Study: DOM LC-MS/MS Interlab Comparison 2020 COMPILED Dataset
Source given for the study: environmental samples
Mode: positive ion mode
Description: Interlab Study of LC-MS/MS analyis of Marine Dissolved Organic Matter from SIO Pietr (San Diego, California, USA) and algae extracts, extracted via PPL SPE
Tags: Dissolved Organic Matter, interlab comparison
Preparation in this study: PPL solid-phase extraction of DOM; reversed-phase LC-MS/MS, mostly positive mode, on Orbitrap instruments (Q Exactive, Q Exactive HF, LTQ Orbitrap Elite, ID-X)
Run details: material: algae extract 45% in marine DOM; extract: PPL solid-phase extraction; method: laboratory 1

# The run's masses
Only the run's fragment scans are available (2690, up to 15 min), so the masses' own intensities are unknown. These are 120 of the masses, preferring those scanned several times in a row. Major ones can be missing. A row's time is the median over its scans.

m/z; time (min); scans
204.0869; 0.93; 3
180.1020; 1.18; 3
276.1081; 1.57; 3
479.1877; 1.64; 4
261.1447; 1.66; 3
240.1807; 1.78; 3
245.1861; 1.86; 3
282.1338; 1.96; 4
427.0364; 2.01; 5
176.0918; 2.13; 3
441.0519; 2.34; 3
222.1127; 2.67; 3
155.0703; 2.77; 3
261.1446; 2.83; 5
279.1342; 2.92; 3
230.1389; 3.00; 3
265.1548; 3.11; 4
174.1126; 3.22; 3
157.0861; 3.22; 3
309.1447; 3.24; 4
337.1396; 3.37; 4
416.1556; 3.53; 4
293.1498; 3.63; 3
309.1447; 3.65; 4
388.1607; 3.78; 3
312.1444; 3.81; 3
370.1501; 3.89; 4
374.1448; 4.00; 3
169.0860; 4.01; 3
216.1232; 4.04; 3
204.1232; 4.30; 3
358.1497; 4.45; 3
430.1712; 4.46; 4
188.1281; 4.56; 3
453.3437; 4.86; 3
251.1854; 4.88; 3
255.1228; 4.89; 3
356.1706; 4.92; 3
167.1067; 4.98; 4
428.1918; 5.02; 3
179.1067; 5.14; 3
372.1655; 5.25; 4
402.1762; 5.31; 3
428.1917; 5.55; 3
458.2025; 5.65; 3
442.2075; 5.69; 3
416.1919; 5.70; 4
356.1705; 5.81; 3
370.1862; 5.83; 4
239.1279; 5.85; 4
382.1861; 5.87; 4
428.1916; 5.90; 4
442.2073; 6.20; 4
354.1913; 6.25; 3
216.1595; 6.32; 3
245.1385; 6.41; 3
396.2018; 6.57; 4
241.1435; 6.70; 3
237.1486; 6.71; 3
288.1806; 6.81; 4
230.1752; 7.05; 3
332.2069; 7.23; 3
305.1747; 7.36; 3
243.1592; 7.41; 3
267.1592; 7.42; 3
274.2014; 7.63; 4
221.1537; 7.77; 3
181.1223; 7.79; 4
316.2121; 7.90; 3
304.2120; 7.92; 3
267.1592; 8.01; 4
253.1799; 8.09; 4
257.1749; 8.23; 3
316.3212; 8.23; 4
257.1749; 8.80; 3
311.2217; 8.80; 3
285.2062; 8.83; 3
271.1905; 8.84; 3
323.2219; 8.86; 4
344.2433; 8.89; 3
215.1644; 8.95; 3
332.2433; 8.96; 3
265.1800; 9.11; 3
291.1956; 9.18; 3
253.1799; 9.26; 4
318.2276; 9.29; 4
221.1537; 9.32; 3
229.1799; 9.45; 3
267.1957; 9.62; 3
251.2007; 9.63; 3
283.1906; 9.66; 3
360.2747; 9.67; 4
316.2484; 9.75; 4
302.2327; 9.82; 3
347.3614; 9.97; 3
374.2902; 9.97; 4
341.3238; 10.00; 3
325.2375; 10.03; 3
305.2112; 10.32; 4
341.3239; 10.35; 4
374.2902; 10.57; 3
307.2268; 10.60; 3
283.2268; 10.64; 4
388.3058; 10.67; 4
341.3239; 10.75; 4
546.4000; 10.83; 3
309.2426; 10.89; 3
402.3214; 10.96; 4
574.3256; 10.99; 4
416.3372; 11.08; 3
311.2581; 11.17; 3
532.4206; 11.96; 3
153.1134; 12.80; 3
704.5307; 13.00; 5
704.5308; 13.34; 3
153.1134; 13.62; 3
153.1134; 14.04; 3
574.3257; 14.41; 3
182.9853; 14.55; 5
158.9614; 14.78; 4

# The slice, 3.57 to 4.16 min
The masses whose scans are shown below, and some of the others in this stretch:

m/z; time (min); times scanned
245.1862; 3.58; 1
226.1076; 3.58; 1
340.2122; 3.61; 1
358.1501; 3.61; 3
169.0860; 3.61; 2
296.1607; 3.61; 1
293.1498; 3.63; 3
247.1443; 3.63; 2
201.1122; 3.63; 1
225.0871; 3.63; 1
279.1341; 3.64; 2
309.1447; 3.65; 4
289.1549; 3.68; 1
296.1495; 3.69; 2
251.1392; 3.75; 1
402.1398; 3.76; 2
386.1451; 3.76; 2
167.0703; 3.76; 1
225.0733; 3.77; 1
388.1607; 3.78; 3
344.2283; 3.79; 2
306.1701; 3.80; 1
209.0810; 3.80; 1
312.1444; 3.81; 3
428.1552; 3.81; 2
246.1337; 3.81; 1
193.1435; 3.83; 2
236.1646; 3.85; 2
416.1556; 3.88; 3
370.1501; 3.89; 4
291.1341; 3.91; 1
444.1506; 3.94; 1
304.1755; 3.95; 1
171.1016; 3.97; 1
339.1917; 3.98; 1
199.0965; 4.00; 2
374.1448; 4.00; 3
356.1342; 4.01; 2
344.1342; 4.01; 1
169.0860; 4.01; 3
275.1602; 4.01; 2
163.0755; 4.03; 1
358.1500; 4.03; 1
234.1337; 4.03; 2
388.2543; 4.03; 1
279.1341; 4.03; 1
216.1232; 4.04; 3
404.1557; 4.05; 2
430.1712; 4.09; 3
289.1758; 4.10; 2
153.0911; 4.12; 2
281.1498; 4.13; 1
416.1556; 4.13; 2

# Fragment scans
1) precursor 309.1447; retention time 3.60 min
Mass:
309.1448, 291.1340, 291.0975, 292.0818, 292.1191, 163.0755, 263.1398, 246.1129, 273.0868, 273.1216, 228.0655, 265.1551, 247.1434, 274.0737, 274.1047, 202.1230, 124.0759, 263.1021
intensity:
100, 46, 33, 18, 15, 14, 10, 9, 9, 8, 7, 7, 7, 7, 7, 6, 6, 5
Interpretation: Ion formula C15H21N2O5+; adduct and structure open. Estimated probability 0.99.
Annotated peaks: 124.0759 C7H10NO+; 163.0755 C10H11O2+; 202.1230 C13H16NO+; 228.0655 C13H10NO3+; 246.1129 C14H16NO3+ (CH5NO2 lost); 247.1434 C14H19N2O2+ (CH2O3 lost); 263.1021 C13H15N2O4+ (C2H6O lost); 263.1398 C14H19N2O3+ (CH2O2 lost); 265.1551 C14H21N2O3+ (CO2 lost); 291.1340 C15H19N2O4+ (H2O lost); 292.1191 C15H18NO5+ (NH3 lost); 309.1448 C15H21N2O5+ (precursor)

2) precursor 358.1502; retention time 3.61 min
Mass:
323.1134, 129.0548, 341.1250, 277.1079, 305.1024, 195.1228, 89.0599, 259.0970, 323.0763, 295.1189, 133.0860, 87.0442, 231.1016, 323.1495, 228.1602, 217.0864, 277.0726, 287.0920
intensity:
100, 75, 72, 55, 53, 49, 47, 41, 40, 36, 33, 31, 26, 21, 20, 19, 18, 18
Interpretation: Ion formula C16H24NO8+; adduct and structure open. Estimated probability 1.00.
Annotated peaks: 87.0442 C4H7O2+; 89.0599 C4H9O2+; 129.0548 C6H9O3+; 133.0860 C6H13O3+; 195.1228 C8H19O5+; 217.0864 C13H13O3+; 228.1602 C12H22NO3+; 231.1016 C14H15O3+; 259.0970 C15H15O4+; 277.1079 C15H17O5+; 287.0920 C16H15O5+; 295.1189 C15H19O6+ (CH5NO2 lost); 305.1024 C16H17O6+ (2 H2O + NH3 lost); 323.1134 C16H19O7+ (H2O + NH3 lost)

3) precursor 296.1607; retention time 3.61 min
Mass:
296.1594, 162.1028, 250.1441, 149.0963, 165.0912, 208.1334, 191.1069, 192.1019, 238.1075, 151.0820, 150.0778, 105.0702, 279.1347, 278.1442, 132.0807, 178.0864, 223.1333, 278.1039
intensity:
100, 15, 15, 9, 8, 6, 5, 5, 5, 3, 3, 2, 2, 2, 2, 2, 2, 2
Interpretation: Ion formula probably C14H22N3O4+. Estimated probability 0.52.
Annotated peaks: 105.0702 C8H9+; 132.0807 C9H10N+; 149.0963 C10H13O+; 162.1028 C9H12N3+; 165.0912 C10H13O2+; 178.0864 C10H12NO2+; 191.1069 C12H15O2+; 192.1019 C11H14NO2+; 208.1334 C12H18NO2+ (C2H4N2O2 lost); 223.1333 C13H19O3+ (CH3N3O lost); 238.1075 C12H16NO4+ (C2H6N2 lost); 279.1347 C14H19N2O4+ (NH3 lost); 296.1594 C14H22N3O4+ (precursor)

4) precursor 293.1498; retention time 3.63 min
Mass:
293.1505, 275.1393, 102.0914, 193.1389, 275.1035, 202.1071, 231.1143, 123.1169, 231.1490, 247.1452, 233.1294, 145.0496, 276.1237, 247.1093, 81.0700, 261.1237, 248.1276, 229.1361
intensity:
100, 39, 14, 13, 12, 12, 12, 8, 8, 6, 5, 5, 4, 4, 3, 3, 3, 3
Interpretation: Ion formula C15H21N2O4+; adduct and structure open. Estimated probability 0.99.
Annotated peaks: 81.0700 C6H9+; 102.0914 C5H12NO+; 123.1169 C9H15+; 145.0496 C6H9O4+; 202.1071 C9H16NO4+ (C6H5N lost); 231.1490 C14H19N2O+ (CH2O3 lost); 233.1294 C13H17N2O2+ (C2H4O2 lost); 247.1452 C14H19N2O2+ (CH2O2 lost); 248.1276 C14H18NO3+ (CH3NO lost); 261.1237 C14H17N2O3+ (CH4O lost); 275.1393 C15H19N2O3+ (H2O lost); 276.1237 C15H18NO4+ (NH3 lost); 293.1505 C15H21N2O4+ (precursor)

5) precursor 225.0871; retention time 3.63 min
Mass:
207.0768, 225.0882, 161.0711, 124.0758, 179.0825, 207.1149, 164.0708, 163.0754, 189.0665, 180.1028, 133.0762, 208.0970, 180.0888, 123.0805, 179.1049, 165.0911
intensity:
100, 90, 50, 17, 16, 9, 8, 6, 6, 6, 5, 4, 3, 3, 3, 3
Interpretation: Likely formula C10H12N2O4 ([M+H]+, ion C10H13N2O4+). Estimated probability 0.91.
Annotated peaks: 124.0758 C7H10NO+; 133.0762 C8H9N2+ (C2H4O4 lost); 161.0711 C9H9N2O+ (CH2O2 + H2O lost); 164.0708 C9H10NO2+ (CH3NO2 lost); 179.0825 C9H11N2O2+ (CH2O2 lost); 189.0665 C10H9N2O2+ (2 H2O lost); 207.0768 C10H11N2O3+ (H2O lost); 225.0882 C10H13N2O4+ (precursor)

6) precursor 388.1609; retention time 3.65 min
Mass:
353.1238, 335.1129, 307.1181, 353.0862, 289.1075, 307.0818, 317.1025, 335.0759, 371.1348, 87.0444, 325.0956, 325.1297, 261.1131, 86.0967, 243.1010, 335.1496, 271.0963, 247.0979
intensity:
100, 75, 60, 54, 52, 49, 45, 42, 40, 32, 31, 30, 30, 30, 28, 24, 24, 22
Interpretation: Ion formula C17H26NO9+; adduct and structure open. Estimated probability 1.00.
Annotated peaks: 87.0444 C4H7O2+; 243.1010 C15H15O3+; 261.1131 C15H17O4+; 271.0963 C16H15O4+; 289.1075 C16H17O5+; 307.0818 C15H15O7+; 307.1181 C16H19O6+; 317.1025 C17H17O6+; 335.1129 C17H19O7+ (2 H2O + NH3 lost); 353.1238 C17H21O8+ (H2O + NH3 lost); 371.1348 C17H23O9+ (NH3 lost)

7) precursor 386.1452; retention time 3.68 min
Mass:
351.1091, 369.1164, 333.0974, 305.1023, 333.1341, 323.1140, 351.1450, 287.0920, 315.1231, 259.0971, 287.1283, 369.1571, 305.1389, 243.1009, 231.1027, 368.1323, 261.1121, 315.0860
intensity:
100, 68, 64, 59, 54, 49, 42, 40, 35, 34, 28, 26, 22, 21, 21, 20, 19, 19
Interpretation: Likely formula C17H20O9 ([M+NH4]+, ion C17H24NO9+).

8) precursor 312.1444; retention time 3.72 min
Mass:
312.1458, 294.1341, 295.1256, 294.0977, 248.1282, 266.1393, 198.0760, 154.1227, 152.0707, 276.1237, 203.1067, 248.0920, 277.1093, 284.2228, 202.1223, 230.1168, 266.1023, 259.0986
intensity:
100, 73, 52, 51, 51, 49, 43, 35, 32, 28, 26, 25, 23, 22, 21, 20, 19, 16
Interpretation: Likely formula C15H21NO6 ([M+H]+, ion C15H22NO6+). Estimated probability 0.74.
Annotated peaks: 152.0707 C8H10NO2+; 154.1227 C9H16NO+; 198.0760 C9H12NO4+; 202.1223 C13H16NO+; 203.1067 C13H15O2+; 230.1168 C14H16NO2+; 248.0920 C13H14NO4+; 248.1282 C14H18NO3+ (CH2O2 + H2O lost); 266.1023 C13H16NO5+ (C2H6O lost); 266.1393 C14H20NO4+ (CH2O2 lost); 276.1237 C15H18NO4+ (2 H2O lost); 294.1341 C15H20NO5+ (H2O lost); 312.1458 C15H22NO6+ (precursor)

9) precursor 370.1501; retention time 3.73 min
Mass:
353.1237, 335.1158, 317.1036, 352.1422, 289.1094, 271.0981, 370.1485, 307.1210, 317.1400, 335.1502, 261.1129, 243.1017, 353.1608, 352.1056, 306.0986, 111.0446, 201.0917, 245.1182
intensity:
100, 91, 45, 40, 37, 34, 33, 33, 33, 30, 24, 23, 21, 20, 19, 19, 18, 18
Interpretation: Ion formula C17H24NO8+; adduct and structure open.

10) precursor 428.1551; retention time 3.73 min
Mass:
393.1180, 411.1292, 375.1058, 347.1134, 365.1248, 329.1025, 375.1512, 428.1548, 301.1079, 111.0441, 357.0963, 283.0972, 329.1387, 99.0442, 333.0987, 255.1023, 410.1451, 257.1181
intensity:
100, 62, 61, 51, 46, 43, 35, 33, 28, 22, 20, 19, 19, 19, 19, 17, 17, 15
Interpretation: Likely formula C19H22O10 ([M+NH4]+, ion C19H26NO10+). Estimated probability 0.86.
Annotated peaks: 99.0442 C5H7O2+; 111.0441 C6H7O2+; 255.1023 C16H15O3+; 257.1181 C16H17O3+; 283.0972 C17H15O4+; 301.1079 C17H17O5+; 329.1025 C18H17O6+; 347.1134 C18H19O7+; 357.0963 C19H17O7+; 393.1180 C19H21O9+ (H2O + NH3 lost); 410.1451 C19H24NO9+ (H2O lost); 411.1292 C19H23O10+ (NH3 lost); 428.1548 C19H26NO10+ (precursor)

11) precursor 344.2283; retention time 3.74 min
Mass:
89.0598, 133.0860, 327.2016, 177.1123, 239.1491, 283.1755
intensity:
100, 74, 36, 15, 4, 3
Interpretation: [M+NH4]+ of C14H30O8, probably heptaethylene glycol, OCCOCCOCCOCCOCCOCCOCCO. Estimated probability 0.82.
Candidates for C14H30O8 [M+NH4]+, with the chance of each: heptaethylene glycol, OCCOCCOCCOCCOCCOCCOCCO, p=0.82; something else, p=0.18
Annotated peaks: 89.0598 C4H9O2+ (*CCOCCO); 133.0860 C6H13O3+ (*CCOCCOCCO); 177.1123 C8H17O4+ (*CCOCCOCCOCCO); 327.2016 C14H31O8+ (NH3 lost)

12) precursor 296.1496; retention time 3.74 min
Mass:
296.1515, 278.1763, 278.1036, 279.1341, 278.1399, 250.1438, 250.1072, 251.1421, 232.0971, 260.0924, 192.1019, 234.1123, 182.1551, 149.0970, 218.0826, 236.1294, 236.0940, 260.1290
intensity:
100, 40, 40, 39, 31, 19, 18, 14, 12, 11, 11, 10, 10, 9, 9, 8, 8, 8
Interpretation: Neutral losses: H2O to 278.1399, CH2O2 to 250.1438, C2H6O to 250.1072, C2H4O2 to 236.1294. Formula: undetermined. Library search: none.

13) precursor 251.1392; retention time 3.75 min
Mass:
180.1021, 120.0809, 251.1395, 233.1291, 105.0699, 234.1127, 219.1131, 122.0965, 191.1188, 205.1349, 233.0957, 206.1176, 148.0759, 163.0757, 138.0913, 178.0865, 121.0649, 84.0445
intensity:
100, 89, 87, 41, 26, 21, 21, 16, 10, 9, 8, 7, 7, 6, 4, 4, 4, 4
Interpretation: Ion formula C13H19N2O3+; adduct and structure open. Estimated probability 1.00.
Annotated peaks: 84.0445 C4H6NO+; 105.0699 C8H9+; 120.0809 C8H10N+; 121.0649 C8H9O+; 122.0965 C8H12N+; 138.0913 C8H12NO+; 148.0759 C9H10NO+; 163.0757 C10H11O2+ (C3H8N2O lost); 178.0865 C10H12NO2+ (C3H7NO lost); 180.1021 C10H14NO2+ (C3H5NO lost); 191.1188 C11H15N2O+ (C2H4O2 lost); 206.1176 C12H16NO2+ (CH3NO lost); 219.1131 C12H15N2O2+ (CH4O lost); 233.1291 C13H17N2O2+ (H2O lost); 234.1127 C13H16NO3+ (NH3 lost); 251.1395 C13H19N2O3+ (precursor)

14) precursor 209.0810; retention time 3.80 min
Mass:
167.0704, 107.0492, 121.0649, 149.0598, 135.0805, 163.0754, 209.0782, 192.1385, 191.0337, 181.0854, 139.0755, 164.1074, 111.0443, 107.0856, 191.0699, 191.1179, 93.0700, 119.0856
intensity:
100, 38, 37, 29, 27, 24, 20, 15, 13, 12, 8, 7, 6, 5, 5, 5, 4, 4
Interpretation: Ion formula C11H13O4+; adduct and structure open. Estimated probability 1.00.
Annotated peaks: 93.0700 C7H9+; 107.0492 C7H7O+; 107.0856 C8H11+; 111.0443 C6H7O2+ (C5H6O2 lost); 119.0856 C9H11+ (C2H2O4 lost); 121.0649 C8H9O+ (C3H4O3 lost); 135.0805 C9H11O+ (C2H2O3 lost); 139.0755 C8H11O2+ (C3H2O2 lost); 149.0598 C9H9O2+ (C2H4O2 lost); 163.0754 C10H11O2+ (CH2O2 lost); 167.0704 C9H11O3+ (C2H2O lost); 181.0854 C10H13O3+ (CO lost); 191.0699 C11H11O3+ (H2O lost)

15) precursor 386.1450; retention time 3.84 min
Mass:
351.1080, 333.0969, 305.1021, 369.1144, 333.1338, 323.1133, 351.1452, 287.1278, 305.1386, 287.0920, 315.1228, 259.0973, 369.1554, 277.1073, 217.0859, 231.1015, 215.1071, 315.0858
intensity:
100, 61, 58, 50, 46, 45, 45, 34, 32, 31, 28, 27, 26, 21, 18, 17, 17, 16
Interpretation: Likely formula C17H20O9 ([M+NH4]+, ion C17H24NO9+). Estimated probability 0.94.
Annotated peaks: 215.1071 C14H15O2+; 217.0859 C13H13O3+; 231.1015 C14H15O3+; 259.0973 C15H15O4+; 277.1073 C15H17O5+; 287.0920 C16H15O5+; 305.1021 C16H17O6+; 315.0858 C17H15O6+; 323.1133 C16H19O7+ (CH5NO2 lost); 333.0969 C17H17O7+ (2 H2O + NH3 lost); 351.1080 C17H19O8+ (H2O + NH3 lost)

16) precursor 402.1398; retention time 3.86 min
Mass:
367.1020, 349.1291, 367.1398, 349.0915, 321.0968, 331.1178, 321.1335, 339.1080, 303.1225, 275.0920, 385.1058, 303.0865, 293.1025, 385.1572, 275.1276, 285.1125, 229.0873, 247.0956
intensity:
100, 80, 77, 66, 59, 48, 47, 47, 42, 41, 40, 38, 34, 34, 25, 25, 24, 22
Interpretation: Likely formula C17H20O10 ([M+NH4]+, ion C17H24NO10+). Estimated probability 0.95.
Annotated peaks: 275.0920 C15H15O5+; 275.1276 C16H19O4+; 293.1025 C15H17O6+; 303.0865 C16H15O6+; 321.0968 C16H17O7+; 339.1080 C16H19O8+ (CH5NO2 lost); 349.0915 C17H17O8+ (2 H2O + NH3 lost); 367.1020 C17H19O9+ (H2O + NH3 lost)

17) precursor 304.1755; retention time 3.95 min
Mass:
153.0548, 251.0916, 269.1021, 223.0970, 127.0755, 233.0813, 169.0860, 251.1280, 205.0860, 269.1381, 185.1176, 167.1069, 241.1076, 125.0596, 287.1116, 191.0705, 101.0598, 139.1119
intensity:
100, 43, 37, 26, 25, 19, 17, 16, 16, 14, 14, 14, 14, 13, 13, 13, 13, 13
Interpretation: Likely formula C14H22O6 ([M+NH4]+, ion C14H26NO6+). Estimated probability 0.76.
Annotated peaks: 101.0598 C5H9O2+; 125.0596 C7H9O2+; 127.0755 C7H11O2+; 139.1119 C9H15O+; 153.0548 C8H9O3+; 167.1069 C10H15O2+; 169.0860 C9H13O3+; 185.1176 C10H17O3+; 191.0705 C11H11O3+; 205.0860 C12H13O3+; 223.0970 C12H15O4+; 241.1076 C12H17O5+; 251.1280 C14H19O4+ (2 H2O + NH3 lost); 269.1381 C14H21O5+ (H2O + NH3 lost)

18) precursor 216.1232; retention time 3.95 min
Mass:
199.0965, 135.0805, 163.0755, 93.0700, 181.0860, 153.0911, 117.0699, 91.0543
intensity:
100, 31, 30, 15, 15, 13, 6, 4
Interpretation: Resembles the [M+NH4]+ spectrum of Isolactarorufin (CC1(C)CC2C(C1)C(C)(O)C13CC1(COC3=O)C2O, m/z 284.1856); the precursor differs by -C5H8. Formula C10H14O4, [M+NH4]+. Treat the relationship as a lead only.
Annotated peaks: 91.0543 C7H7+; 93.0700 C7H9+; 117.0699 C9H9+; 135.0805 C9H11O+; 153.0911 C9H13O2+ (CH5NO2 lost); 163.0755 C10H11O2+ (2 H2O + NH3 lost); 181.0860 C10H13O3+ (H2O + NH3 lost); 199.0965 C10H15O4+ (NH3 lost)

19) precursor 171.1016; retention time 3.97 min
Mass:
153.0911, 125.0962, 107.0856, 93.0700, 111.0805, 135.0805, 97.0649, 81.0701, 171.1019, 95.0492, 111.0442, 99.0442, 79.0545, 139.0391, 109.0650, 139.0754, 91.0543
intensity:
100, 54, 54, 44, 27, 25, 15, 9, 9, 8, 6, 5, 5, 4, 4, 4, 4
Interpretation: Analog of Terrein (CC=CC1=CC(=O)C(O)C1O); mass difference +16.0313, +CH4. So [M+H]+ of C9H14O3. The formula is firmer than the structure.
Annotated peaks: 79.0545 C6H7+ (C3H8O3 lost); 81.0701 C6H9+ (C3H6O3 lost); 91.0543 C7H7+; 93.0700 C7H9+ (C2H6O3 lost); 95.0492 C6H7O+ (C3H8O2 lost); 107.0856 C8H11+ (CH2O2 + H2O lost); 109.0650 C7H9O+ (C2H6O2 lost); 111.0442 C6H7O2+ (C3H8O lost); 111.0805 C7H11O+ (C2H4O2 lost); 125.0962 C8H13O+ (CH2O2 lost); 135.0805 C9H11O+ (2 H2O lost); 153.0911 C9H13O2+ (H2O lost); 171.1019 C9H15O3+ (precursor)

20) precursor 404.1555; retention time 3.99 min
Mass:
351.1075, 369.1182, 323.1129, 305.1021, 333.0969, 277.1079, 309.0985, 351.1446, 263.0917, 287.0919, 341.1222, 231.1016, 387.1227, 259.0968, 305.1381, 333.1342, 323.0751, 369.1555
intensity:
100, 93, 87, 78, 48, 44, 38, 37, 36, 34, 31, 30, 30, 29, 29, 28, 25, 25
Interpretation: Likely formula C17H22O10 ([M+NH4]+, ion C17H26NO10+). Estimated probability 0.97.
Annotated peaks: 231.1016 C14H15O3+; 259.0968 C15H15O4+; 263.0917 C14H15O5+; 277.1079 C15H17O5+; 287.0919 C16H15O5+; 305.1021 C16H17O6+; 323.1129 C16H19O7+; 333.0969 C17H17O7+; 351.1075 C17H19O8+ (2 H2O + NH3 lost); 369.1182 C17H21O9+ (H2O + NH3 lost)

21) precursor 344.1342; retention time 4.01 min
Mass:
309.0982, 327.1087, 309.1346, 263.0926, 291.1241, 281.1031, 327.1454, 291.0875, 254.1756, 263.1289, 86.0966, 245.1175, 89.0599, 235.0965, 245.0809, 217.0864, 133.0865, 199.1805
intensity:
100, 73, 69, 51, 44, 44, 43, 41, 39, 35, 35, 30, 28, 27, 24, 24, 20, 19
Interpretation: Ion formula C15H22NO8+; adduct and structure open. Estimated probability 1.00.
Annotated peaks: 89.0599 C4H9O2+; 133.0865 C6H13O3+; 217.0864 C13H13O3+; 235.0965 C13H15O4+; 245.0809 C14H13O4+; 263.0926 C14H15O5+; 281.1031 C14H17O6+ (CH5NO2 lost); 291.0875 C15H15O6+ (2 H2O + NH3 lost); 309.0982 C15H17O7+ (H2O + NH3 lost); 327.1087 C15H19O8+ (NH3 lost)

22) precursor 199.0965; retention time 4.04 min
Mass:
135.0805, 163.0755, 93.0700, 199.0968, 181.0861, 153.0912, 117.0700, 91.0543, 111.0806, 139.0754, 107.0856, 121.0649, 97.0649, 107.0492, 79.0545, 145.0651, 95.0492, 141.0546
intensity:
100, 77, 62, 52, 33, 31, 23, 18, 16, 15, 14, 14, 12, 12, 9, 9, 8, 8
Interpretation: Appears at about the same time as scan 18, and the two masses fit one molecule, C10H14O4, as [M+NH4]+ there and [M+H]+ here. That would make the ion C10H15O4+.
Annotated peaks: 79.0545 C6H7+; 91.0543 C7H7+; 93.0700 C7H9+; 107.0492 C7H7O+ (C3H8O3 lost); 107.0856 C8H11+ (C2H4O4 lost); 111.0806 C7H11O+ (C3H4O3 lost); 117.0700 C9H9+; 121.0649 C8H9O+ (C2H6O3 lost); 135.0805 C9H11O+ (CH2O2 + H2O lost); 145.0651 C10H9O+ (3 H2O lost); 153.0912 C9H13O2+ (CH2O2 lost); 163.0755 C10H11O2+ (2 H2O lost); 181.0861 C10H13O3+ (H2O lost); 199.0968 C10H15O4+ (precursor)

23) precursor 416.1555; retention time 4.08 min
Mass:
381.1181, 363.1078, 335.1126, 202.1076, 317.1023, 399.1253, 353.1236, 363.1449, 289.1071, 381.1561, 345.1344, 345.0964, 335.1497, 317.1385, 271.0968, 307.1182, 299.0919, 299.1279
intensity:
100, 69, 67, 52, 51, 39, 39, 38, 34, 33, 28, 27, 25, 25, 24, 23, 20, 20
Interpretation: Ion formula C18H26NO10+; adduct and structure open. Estimated probability 1.00.
Annotated peaks: 202.1076 C9H16NO4+; 271.0968 C16H15O4+; 289.1071 C16H17O5+; 299.0919 C17H15O5+; 307.1182 C16H19O6+; 317.1023 C17H17O6+; 335.1126 C17H19O7+; 345.0964 C18H17O7+; 353.1236 C17H21O8+ (CH5NO2 lost); 363.1078 C18H19O8+ (2 H2O + NH3 lost); 381.1181 C18H21O9+ (H2O + NH3 lost)

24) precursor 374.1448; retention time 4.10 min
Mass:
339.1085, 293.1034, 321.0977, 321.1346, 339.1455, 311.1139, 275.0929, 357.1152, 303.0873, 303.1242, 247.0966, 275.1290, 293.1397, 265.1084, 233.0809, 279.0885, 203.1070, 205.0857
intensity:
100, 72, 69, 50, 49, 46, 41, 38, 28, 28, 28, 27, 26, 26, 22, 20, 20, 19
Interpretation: Likely formula C16H20O9 ([M+NH4]+, ion C16H24NO9+). Estimated probability 0.98.
Annotated peaks: 203.1070 C13H15O2+; 205.0857 C12H13O3+; 233.0809 C13H13O4+; 247.0966 C14H15O4+; 303.0873 C16H15O6+; 321.0977 C16H17O7+ (2 H2O + NH3 lost); 339.1085 C16H19O8+ (H2O + NH3 lost)

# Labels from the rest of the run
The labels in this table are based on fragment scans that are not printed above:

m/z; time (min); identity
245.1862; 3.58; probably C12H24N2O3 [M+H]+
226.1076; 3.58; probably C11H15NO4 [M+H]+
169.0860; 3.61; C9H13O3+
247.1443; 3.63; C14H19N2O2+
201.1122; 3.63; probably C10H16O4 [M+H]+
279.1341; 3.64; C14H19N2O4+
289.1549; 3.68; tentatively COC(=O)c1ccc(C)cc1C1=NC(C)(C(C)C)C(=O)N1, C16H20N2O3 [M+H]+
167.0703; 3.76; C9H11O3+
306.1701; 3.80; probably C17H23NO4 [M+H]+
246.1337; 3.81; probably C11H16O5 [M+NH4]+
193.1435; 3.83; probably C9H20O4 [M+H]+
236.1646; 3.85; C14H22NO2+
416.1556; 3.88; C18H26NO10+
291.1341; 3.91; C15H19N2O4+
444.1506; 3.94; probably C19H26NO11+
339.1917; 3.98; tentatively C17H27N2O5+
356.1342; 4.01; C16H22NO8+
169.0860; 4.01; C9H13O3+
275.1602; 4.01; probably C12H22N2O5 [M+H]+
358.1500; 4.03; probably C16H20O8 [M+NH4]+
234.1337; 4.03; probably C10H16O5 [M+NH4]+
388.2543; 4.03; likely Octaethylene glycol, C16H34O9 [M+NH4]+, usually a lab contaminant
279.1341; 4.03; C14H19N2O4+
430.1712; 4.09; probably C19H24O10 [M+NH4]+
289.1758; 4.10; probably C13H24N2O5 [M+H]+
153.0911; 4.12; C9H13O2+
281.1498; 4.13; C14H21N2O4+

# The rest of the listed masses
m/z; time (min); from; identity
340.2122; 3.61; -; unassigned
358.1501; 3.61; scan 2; C16H24NO8+
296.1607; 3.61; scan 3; tentatively C14H22N3O4+
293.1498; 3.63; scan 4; C15H21N2O4+
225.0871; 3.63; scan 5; probably C10H12N2O4 [M+H]+
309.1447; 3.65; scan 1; C15H21N2O5+
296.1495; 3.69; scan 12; unassigned
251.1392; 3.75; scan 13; C13H19N2O3+
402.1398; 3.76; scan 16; probably C17H20O10 [M+NH4]+
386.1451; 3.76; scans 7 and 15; probably C17H20O9 [M+NH4]+
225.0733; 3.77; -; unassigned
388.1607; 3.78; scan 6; C17H26NO9+
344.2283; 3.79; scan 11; likely heptaethylene glycol, C14H30O8 [M+NH4]+, usually a lab contaminant
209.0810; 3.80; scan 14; C11H13O4+
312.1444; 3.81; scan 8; probably C15H21NO6 [M+H]+
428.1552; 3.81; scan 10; probably C19H22O10 [M+NH4]+
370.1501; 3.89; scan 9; probably C17H24NO8+
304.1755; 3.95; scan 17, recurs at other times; probably C14H22O6 [M+NH4]+ (perhaps background, or a peak's tail)
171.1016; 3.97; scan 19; probably C9H14O3 [M+H]+
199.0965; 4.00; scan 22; probably C10H14O4 [M+H]+
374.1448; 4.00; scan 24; probably C16H20O9 [M+NH4]+
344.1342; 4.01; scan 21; C15H22NO8+
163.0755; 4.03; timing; probably [M+H-2H2O]+ of the molecule that gives 199.0965 (C10H14O4)
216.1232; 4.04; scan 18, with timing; probably [M+NH4]+ of the molecule that gives 199.0965 (C10H14O4)
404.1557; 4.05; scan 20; probably C17H22O10 [M+NH4]+
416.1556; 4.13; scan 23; C18H26NO10+

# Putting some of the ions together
- At 4.00 min, 3 masses probably come from one molecule, C10H14O4: 199.0965 [M+H]+, 216.1232 [M+NH4]+ and 163.0755 [M+H-2H2O]+.